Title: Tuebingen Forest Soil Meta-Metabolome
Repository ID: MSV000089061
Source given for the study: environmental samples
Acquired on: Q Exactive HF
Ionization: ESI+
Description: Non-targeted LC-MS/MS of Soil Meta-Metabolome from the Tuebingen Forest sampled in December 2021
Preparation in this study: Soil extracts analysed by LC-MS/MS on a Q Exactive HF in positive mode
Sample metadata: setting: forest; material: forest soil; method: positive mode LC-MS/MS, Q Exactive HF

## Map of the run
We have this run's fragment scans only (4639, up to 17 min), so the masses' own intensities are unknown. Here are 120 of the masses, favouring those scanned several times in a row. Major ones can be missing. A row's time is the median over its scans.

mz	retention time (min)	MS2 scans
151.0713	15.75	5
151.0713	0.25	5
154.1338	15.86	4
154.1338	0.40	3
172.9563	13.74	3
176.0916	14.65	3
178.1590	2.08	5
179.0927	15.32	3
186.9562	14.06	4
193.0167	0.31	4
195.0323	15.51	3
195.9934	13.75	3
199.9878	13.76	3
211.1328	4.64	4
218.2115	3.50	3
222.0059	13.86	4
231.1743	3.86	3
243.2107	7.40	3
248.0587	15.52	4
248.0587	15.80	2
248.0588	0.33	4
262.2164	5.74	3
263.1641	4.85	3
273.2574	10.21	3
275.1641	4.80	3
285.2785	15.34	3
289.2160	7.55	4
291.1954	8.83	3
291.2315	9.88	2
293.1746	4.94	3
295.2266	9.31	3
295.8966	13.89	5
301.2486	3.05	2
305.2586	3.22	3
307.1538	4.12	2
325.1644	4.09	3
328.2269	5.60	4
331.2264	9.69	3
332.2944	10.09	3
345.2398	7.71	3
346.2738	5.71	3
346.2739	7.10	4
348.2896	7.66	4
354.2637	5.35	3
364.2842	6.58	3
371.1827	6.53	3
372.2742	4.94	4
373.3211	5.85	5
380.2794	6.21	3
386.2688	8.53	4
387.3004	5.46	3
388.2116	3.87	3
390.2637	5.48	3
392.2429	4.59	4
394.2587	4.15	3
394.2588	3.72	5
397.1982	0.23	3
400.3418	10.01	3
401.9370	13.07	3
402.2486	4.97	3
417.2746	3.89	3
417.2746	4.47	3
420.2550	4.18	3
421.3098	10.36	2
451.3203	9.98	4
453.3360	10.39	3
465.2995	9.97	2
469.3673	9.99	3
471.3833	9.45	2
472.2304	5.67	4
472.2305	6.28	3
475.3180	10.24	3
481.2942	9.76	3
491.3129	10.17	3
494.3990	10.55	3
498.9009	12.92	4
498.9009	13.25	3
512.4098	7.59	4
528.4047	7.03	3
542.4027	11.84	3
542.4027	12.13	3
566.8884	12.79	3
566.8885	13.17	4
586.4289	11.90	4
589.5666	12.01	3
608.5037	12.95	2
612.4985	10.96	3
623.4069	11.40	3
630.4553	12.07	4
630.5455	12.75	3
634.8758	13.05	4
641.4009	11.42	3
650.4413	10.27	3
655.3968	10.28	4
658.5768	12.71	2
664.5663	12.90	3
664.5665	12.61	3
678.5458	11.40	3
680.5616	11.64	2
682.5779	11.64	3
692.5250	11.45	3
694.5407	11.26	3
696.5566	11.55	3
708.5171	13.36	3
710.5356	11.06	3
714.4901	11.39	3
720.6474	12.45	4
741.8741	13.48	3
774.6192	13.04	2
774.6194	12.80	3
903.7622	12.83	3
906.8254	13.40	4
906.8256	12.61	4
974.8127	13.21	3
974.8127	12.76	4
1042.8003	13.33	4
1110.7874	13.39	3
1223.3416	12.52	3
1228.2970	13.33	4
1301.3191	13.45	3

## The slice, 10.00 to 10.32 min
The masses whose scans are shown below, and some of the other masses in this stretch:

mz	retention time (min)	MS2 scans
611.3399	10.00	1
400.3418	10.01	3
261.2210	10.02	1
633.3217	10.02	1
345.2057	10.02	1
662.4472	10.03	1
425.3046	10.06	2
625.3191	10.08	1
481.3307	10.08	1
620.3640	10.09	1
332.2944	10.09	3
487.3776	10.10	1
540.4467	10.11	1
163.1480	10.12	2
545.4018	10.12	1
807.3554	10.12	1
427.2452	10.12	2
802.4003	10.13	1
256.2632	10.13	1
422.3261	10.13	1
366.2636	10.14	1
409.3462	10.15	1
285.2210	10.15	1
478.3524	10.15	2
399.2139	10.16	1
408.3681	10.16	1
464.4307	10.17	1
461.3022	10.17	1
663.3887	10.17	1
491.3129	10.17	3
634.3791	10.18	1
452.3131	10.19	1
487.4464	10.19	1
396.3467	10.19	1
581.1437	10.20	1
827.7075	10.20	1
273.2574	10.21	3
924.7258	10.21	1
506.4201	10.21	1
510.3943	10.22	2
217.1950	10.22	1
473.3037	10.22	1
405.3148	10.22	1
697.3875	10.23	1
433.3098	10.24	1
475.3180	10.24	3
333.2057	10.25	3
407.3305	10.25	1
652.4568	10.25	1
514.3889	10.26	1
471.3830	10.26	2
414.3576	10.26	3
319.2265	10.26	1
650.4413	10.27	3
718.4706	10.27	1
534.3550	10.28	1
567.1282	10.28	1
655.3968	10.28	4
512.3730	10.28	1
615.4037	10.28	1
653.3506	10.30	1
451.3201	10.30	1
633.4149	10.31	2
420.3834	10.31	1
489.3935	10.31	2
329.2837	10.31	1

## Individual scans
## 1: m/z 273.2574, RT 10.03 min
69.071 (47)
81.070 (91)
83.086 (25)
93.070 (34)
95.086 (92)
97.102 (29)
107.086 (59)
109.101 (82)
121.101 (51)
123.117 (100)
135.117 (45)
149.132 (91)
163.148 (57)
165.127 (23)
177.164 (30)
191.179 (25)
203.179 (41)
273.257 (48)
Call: Composition C20H33+; not identified further.
Annotated peaks:
  69.071 = C5H9+
  81.070 = C6H9+
  83.086 = C6H11+
  93.070 = C7H9+
  95.086 = C7H11+
  97.102 = C7H13+
  107.086 = C8H11+
  109.101 = C8H13+
  149.132 = C11H17+
  163.148 = C12H19+
  177.164 = C13H21+
  191.179 = C14H23+
  203.179 = C15H23+
  273.257 = precursor

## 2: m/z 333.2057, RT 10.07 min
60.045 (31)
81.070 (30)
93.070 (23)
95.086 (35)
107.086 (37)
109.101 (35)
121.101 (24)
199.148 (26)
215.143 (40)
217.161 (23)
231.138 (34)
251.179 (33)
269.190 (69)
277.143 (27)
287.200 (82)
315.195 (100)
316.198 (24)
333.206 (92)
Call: Ion C20H29O4+, likely [M+H]+ of C20H28O4; structure open.
Annotated peaks:
  81.070 = C6H9+
  93.070 = C7H9+
  95.086 = C7H11+
  107.086 = C8H11+
  109.101 = C8H13+
  199.148 = C15H19+
  215.143 = C15H19O+
  231.138 = C15H19O2+
  251.179 = C19H23+
  269.190 = C19H25O+
  277.143 = C16H21O4+
  287.200 = C19H27O2+
  315.195 = C20H27O3+
  333.206 = precursor

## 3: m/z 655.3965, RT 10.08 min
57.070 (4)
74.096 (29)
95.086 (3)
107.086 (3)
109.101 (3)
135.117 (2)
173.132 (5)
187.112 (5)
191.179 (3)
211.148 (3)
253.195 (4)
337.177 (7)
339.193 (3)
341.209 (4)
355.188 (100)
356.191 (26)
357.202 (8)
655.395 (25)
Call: Ion C40H56NaO6+, likely [M+Na]+ of C40H56O6; structure open.
Annotated peaks:
  187.112 = C13H15O+
  253.195 = C19H25+
  337.177 = C20H26NaO3+
  355.188 = C20H28NaO4+
  655.395 = precursor

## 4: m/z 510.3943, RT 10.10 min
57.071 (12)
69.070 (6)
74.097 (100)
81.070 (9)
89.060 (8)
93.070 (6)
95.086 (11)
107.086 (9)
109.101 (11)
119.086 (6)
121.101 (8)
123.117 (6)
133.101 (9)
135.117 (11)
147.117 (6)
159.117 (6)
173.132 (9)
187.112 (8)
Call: Tentative composition C33H52NO3+.
Annotated peaks:
  57.071 = C4H9+
  69.070 = C5H9+
  81.070 = C6H9+
  93.070 = C7H9+
  95.086 = C7H11+
  107.086 = C8H11+
  109.101 = C8H13+
  119.086 = C9H11+
  187.112 = C13H15O+

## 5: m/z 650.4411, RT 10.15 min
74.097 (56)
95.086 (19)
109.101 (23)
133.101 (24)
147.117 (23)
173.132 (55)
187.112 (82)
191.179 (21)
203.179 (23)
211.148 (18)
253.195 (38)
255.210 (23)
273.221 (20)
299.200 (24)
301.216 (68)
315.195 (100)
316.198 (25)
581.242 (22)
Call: Comes out with scan 3, and together they fit one molecule, C40H56O6, as [M+Na]+ there and [M+NH4]+ here. The ion is then C40H60NO6+.
Annotated peaks:
  95.086 = C7H11+
  109.101 = C8H13+
  187.112 = C13H15O+
  191.179 = C14H23+
  203.179 = C15H23+
  211.148 = C16H19+
  253.195 = C19H25+
  255.210 = C19H27+
  301.216 = C20H29O2+
  315.195 = C20H27O3+

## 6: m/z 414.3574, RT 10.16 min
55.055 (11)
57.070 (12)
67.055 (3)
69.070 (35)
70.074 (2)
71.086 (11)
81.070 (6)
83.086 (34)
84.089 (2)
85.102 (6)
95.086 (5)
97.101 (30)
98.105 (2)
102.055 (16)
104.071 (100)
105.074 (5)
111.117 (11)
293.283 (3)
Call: Composition C24H48NO4+; not identified further.
Annotated peaks:
  55.055 = C4H7+
  57.070 = C4H9+
  69.070 = C5H9+
  71.086 = C5H11+
  81.070 = C6H9+
  83.086 = C6H11+
  85.102 = C6H13+
  95.086 = C7H11+
  97.101 = C7H13+
  102.055 = C4H8NO2+
  104.071 = C4H10NO2+
  111.117 = C8H15+

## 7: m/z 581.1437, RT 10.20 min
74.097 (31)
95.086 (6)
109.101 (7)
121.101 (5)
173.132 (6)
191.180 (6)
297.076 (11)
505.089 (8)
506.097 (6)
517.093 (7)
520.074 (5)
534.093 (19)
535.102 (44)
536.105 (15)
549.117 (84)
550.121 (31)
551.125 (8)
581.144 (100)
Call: Tentative composition C33H25O10+.

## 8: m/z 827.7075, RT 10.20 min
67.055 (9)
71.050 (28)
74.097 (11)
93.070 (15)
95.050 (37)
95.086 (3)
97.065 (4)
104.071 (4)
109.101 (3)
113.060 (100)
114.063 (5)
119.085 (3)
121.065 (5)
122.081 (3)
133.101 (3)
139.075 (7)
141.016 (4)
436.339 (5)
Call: Ion C48H95N2O8+, likely [2M+H]+ of C24H47NO4; structure open. This ion alone may not settle the call.
Annotated peaks:
  67.055 = C5H7+
  71.050 = C4H7O+
  74.097 = C4H12N+
  93.070 = C7H9+
  95.050 = C6H7O+
  113.060 = C6H9O2+
  121.065 = C8H9O+
  139.075 = C8H11O2+

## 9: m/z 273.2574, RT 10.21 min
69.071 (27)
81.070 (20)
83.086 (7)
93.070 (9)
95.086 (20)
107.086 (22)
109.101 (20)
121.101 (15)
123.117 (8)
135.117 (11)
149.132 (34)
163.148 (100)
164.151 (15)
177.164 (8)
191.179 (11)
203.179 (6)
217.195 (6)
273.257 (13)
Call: Composition C20H33+; not identified further.
Annotated peaks:
  69.071 = C5H9+
  81.070 = C6H9+
  83.086 = C6H11+
  93.070 = C7H9+
  95.086 = C7H11+
  107.086 = C8H11+
  109.101 = C8H13+
  149.132 = C11H17+
  163.148 = C12H19+
  177.164 = C13H21+
  191.179 = C14H23+
  203.179 = C15H23+
  217.195 = C16H25+
  273.257 = precursor

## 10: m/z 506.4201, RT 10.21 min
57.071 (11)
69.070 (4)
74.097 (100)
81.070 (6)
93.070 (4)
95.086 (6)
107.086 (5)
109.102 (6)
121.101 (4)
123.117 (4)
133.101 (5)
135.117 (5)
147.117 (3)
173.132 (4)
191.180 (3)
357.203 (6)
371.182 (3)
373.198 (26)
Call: Tentative composition C31H56NO4+.
Annotated peaks:
  57.071 = C4H9+
  81.070 = C6H9+
  93.070 = C7H9+
  95.086 = C7H11+
  107.086 = C8H11+
  109.102 = C8H13+

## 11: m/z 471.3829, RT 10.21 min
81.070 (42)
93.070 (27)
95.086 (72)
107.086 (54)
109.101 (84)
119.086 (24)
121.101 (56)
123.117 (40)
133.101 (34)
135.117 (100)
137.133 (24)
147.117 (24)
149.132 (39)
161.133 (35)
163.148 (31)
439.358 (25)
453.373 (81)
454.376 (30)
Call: Composition C31H51O3+; not identified further.
Annotated peaks:
  81.070 = C6H9+
  93.070 = C7H9+
  95.086 = C7H11+
  107.086 = C8H11+
  109.101 = C8H13+
  119.086 = C9H11+
  137.133 = C10H17+
  149.132 = C11H17+
  161.133 = C12H17+
  163.148 = C12H19+
  439.358 = C30H47O2+
  453.373 = C31H49O2+

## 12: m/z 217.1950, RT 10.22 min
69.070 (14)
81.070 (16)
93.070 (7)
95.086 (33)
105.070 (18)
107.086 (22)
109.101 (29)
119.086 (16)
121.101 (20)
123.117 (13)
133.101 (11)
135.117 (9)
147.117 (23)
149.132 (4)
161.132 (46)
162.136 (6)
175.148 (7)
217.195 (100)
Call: Composition C16H25+; not identified further.
Annotated peaks:
  69.070 = C5H9+
  81.070 = C6H9+
  93.070 = C7H9+
  95.086 = C7H11+
  105.070 = C8H9+
  107.086 = C8H11+
  109.101 = C8H13+
  119.086 = C9H11+
  149.132 = C11H17+
  161.132 = C12H17+
  175.148 = C13H19+
  217.195 = precursor

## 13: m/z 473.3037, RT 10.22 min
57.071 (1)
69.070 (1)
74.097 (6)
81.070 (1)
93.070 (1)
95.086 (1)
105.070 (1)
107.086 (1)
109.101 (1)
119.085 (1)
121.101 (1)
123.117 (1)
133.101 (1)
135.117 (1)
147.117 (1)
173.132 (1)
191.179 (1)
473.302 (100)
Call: Tentative composition C30H42NaO3+. This ion alone may not settle the call.
Annotated peaks:
  57.071 = C4H9+
  69.070 = C5H9+
  81.070 = C6H9+
  93.070 = C7H9+
  95.086 = C7H11+
  105.070 = C8H9+
  107.086 = C8H11+
  109.101 = C8H13+
  119.085 = C9H11+
  191.179 = C14H23+
  473.302 = precursor

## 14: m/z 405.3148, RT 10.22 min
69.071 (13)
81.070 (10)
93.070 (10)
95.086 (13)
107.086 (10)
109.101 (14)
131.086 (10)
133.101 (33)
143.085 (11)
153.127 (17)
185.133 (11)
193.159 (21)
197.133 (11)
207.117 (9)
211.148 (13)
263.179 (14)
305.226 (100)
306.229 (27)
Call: Candidate ion formulas, none certain: C29H41O+ 0.78. Under C29H41O+: assigned product ions: 305.226 C23H29+, 263.179 C20H23+, 211.148 C16H19+, 207.117 C16H15+, 197.133 C15H17+, 193.159 C13H21O+, 185.133 C14H17+, 153.127 C10H17O+, 143.085 C11H11+, 109.101 C8H13+, 107.086 C8H11+, 95.086 C7H11+, 93.070 C7H9+, 81.070 C6H9+, 69.071 C5H9+.

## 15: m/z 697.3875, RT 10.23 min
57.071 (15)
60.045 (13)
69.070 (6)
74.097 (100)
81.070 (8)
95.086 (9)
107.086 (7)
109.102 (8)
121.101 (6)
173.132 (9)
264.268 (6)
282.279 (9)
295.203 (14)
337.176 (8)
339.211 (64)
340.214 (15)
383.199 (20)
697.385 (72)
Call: Small ions: 109.102 C8H13+, 107.086 C8H11+, 95.086 C7H11+, 81.070 C6H9+, 74.097 C4H12N+, 69.070 C5H9+.

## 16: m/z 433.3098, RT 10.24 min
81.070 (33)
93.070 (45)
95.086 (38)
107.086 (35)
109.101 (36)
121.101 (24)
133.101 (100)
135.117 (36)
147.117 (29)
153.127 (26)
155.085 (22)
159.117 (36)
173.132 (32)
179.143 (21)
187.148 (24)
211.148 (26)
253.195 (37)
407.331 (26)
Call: Composition C30H41O2+; not identified further.
Annotated peaks:
  81.070 = C6H9+
  93.070 = C7H9+
  95.086 = C7H11+
  107.086 = C8H11+
  109.101 = C8H13+
  153.127 = C10H17O+
  155.085 = C12H11+
  179.143 = C12H19O+
  187.148 = C14H19+
  211.148 = C16H19+
  253.195 = C19H25+

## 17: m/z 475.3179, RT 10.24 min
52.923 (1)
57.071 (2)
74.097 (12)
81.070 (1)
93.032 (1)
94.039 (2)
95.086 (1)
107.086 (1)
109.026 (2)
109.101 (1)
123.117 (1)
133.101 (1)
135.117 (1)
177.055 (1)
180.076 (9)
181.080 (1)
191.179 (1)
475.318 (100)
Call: Tentative composition C30H44NaO3+. This ion alone may not settle the call.
Annotated peaks:
  57.071 = C4H9+
  81.070 = C6H9+
  93.032 = C4H6NaO+
  95.086 = C7H11+
  107.086 = C8H11+
  109.026 = C4H6NaO2+
  109.101 = C8H13+
  177.055 = C10H9O3+
  191.179 = C14H23+
  475.318 = precursor

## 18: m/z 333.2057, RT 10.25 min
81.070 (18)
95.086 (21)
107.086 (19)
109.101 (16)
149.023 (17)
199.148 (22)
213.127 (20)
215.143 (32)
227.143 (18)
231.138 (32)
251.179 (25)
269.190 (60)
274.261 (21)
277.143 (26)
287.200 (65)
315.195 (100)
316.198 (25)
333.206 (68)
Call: Ion C20H29O4+, likely [M+H]+ of C20H28O4; structure open.
Possible structures for C20H28O4 [M+H]+ (probability):
  CC(C)(O)c1ccc2c(c1)C(O)CC1C(C)(C(=O)O)CCCC21C: 11%
  pinusolidic acid, C=C1CCC2C(C)(C(=O)O)CCCC2(C)C1CCC1=CCOC1=O: 3%
  not listed: 86%
Annotated peaks:
  81.070 = C6H9+
  95.086 = C7H11+
  107.086 = C8H11+
  109.101 = C8H13+
  149.023 = C8H5O3+
  199.148 = C15H19+
  213.127 = C15H17O+
  215.143 = C15H19O+
  227.143 = C16H19O+
  231.138 = C15H19O2+
  251.179 = C19H23+
  269.190 = C19H25O+
  277.143 = C16H21O4+
  287.200 = C19H27O2+
  315.195 = C20H27O3+
  333.206 = precursor

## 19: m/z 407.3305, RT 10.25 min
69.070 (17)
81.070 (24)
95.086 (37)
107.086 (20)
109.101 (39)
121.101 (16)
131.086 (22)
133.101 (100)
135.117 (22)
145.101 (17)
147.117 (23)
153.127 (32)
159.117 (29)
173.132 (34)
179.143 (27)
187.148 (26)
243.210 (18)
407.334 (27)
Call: Tentative composition C29H43O+.
Annotated peaks:
  69.070 = C5H9+
  81.070 = C6H9+
  95.086 = C7H11+
  107.086 = C8H11+
  109.101 = C8H13+
  153.127 = C10H17O+
  179.143 = C12H19O+
  187.148 = C14H19+
  243.210 = C18H27+
  407.334 = precursor

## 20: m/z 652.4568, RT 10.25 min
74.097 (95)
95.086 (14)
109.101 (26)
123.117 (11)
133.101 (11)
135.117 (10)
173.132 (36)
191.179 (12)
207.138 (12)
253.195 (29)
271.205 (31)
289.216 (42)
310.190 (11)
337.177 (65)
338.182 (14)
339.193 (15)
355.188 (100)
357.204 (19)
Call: Composition C40H62NO6+; not identified further.
Annotated peaks:
  95.086 = C7H11+
  109.101 = C8H13+
  191.179 = C14H23+
  207.138 = C13H19O2+
  253.195 = C19H25+
  271.205 = C19H27O+
  289.216 = C19H29O2+

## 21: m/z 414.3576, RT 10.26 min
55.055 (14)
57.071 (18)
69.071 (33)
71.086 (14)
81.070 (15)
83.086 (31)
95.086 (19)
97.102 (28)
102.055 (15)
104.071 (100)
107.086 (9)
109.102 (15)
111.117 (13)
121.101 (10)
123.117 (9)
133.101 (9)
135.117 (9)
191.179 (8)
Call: Composition C24H48NO4+; not identified further.
Annotated peaks:
  55.055 = C4H7+
  57.071 = C4H9+
  69.071 = C5H9+
  71.086 = C5H11+
  81.070 = C6H9+
  83.086 = C6H11+
  95.086 = C7H11+
  97.102 = C7H13+
  102.055 = C4H8NO2+
  104.071 = C4H10NO2+
  107.086 = C8H11+
  109.102 = C8H13+
  111.117 = C8H15+
  191.179 = C14H23+

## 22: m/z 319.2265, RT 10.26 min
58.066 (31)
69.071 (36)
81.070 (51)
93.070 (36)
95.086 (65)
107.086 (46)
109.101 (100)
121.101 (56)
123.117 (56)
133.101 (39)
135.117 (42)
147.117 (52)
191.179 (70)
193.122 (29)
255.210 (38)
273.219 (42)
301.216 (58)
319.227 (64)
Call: Ion C20H31O3+, likely [M+H]+ of C20H30O3; structure open.
Possible structures for C20H30O3 [M+H]+ (probability):
  CC1(C)CCCC2(C)C1CCC1(C)OC(C(C=O)=CC=O)CC12: 28%
  CC1=CC(=O)OC12CC1C(C)(CCC3C(C)(C)CCCC31C)O2: 6%
  Zerumin A, C=C1CCC2C(C)(C)CCCC2(C)C1CC=C(C=O)CC(=O)O: 4%
  Coronarin D, C=C1CCC2C(C)(C)CCCC2(C)C1CC=C1CC(O)OC1=O: 4%
  not listed: 58%
Annotated peaks:
  69.071 = C5H9+
  81.070 = C6H9+
  93.070 = C7H9+
  95.086 = C7H11+
  107.086 = C8H11+
  109.101 = C8H13+
  191.179 = C14H23+
  193.122 = C12H17O2+
  301.216 = C20H29O2+
  319.227 = precursor

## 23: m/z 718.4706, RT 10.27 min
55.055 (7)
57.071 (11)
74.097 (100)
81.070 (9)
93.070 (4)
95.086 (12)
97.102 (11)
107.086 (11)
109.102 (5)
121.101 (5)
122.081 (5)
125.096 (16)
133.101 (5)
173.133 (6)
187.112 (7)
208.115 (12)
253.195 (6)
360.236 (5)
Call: Small ions: 125.096 C8H13O+, 122.081 C4H12NO3+, 109.102 C8H13+, 107.086 C8H11+, 97.102 C7H13+, 95.086 C7H11+, 81.070 C6H9+, 74.097 C4H12N+.

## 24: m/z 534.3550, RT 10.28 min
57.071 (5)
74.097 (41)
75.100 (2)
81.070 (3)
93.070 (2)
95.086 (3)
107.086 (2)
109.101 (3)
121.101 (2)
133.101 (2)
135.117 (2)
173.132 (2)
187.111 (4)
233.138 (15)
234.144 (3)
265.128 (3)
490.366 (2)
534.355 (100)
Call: Composition C32H49NNaO4+; not identified further. This ion alone may not settle the call.
Annotated peaks:
  57.071 = C4H9+
  74.097 = C4H12N+
  81.070 = C6H9+
  93.070 = C7H9+
  95.086 = C7H11+
  107.086 = C8H11+
  109.101 = C8H13+
  187.111 = C13H15O+
  490.366 = C31H49NNaO2+
  534.355 = precursor

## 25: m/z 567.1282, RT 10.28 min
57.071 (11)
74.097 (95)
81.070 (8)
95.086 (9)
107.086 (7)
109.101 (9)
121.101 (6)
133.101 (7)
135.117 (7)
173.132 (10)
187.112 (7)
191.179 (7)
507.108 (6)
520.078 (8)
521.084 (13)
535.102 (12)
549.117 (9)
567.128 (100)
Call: Losses from the precursor: CH4O to 535.102. Small ions: 109.101 C8H13+, 107.086 C8H11+, 95.086 C7H11+, 81.070 C6H9+, 74.097 C4H12N+.

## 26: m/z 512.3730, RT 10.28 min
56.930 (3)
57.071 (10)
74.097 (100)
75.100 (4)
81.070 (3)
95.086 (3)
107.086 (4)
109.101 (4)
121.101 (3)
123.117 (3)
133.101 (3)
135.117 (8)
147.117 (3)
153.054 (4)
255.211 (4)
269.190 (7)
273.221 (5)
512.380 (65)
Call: Candidate ion formulas, none certain: C32H50NO4+ 0.80. Under C32H50NO4+: assigned product ions: 273.221 C19H29O+, 269.190 C19H25O+, 74.097 C4H12N+, 57.071 C4H9+.

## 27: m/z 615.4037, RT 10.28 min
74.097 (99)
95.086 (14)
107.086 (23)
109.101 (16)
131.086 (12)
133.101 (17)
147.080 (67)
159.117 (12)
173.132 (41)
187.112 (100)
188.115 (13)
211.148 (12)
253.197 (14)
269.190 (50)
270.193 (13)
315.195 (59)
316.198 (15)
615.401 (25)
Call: Tentative composition C40H55O5+. This ion alone may not settle the call.
Annotated peaks:
  95.086 = C7H11+
  107.086 = C8H11+
  109.101 = C8H13+
  147.080 = C10H11O+
  187.112 = C13H15O+
  211.148 = C16H19+
  269.190 = C19H25O+
  315.195 = C20H27O3+
  615.401 = precursor

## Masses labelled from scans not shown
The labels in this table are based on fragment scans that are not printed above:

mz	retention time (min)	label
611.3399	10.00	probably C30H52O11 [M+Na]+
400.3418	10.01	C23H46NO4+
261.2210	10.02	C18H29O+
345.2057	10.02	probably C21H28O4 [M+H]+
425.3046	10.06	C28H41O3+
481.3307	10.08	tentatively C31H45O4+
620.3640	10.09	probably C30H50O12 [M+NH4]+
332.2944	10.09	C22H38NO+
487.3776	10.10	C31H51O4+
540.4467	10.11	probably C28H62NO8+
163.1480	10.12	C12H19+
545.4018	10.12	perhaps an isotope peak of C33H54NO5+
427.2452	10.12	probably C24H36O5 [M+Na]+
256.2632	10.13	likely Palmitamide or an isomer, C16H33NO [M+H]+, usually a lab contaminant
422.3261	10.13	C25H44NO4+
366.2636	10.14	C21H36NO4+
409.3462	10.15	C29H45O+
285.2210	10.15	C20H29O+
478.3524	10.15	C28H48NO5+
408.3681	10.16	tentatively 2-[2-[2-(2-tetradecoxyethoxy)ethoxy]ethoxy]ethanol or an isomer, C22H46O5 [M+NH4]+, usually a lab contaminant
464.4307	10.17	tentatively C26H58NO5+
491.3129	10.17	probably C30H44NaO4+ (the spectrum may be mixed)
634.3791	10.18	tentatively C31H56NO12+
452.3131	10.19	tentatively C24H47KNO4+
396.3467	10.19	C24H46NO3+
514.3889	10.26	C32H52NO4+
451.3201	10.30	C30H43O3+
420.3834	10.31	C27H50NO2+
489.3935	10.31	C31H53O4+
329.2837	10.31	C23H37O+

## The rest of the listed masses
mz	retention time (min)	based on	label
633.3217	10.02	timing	probably [M+2Na-H]+ of the molecule that gives 611.3399 (C30H52O11)
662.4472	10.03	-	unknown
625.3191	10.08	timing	probably [M+Na]+ of the molecule that gives 620.3640 (C30H50O12)
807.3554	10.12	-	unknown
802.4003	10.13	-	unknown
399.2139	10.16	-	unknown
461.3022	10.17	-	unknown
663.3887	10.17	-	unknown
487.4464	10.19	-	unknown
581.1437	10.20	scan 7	tentatively C33H25O10+
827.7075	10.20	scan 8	probably C24H47NO4 [2M+H]+
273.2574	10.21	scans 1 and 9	C20H33+
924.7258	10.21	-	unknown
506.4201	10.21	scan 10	tentatively C31H56NO4+
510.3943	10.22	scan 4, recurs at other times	tentatively C33H52NO3+ (perhaps background, or a peak's tail)
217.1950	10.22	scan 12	C16H25+
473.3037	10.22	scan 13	tentatively C30H42NaO3+
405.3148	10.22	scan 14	unknown
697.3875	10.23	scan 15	unknown
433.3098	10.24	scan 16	C30H41O2+
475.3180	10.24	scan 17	tentatively C30H44NaO3+
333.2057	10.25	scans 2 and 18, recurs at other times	probably C20H28O4 [M+H]+ (perhaps background, or a peak's tail)
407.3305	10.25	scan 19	tentatively C29H43O+
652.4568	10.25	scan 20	C40H62NO6+
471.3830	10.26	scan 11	C31H51O3+
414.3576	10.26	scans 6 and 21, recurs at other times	C24H48NO4+ (perhaps background, or a peak's tail)
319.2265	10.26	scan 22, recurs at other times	probably C20H30O3 [M+H]+ (perhaps background, or a peak's tail)
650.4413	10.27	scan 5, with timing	probably [M+NH4]+ of the molecule that gives 655.3968 (C40H56O6)
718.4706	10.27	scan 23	unknown
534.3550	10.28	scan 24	probably C32H49NNaO4+
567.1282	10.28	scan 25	unknown
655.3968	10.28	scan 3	probably C40H56O6 [M+Na]+
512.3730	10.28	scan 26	unknown
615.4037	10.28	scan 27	tentatively C40H55O5+
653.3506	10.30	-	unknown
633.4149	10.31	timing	probably [M+H]+ of the molecule that gives 655.3968 (C40H56O6)

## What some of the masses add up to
- At 10.00 min, 2 masses probably come from one molecule, C30H52O11: 611.3399 [M+Na]+ and 633.3217 [M+2Na-H]+.
- At 10.09 min, 2 masses probably come from one molecule, C30H50O12: 620.3640 [M+NH4]+ and 625.3191 [M+Na]+.
- At 10.28 min, 3 masses probably come from one molecule, C40H56O6: 655.3968 [M+Na]+, 633.4149 [M+H]+ and 650.4413 [M+NH4]+.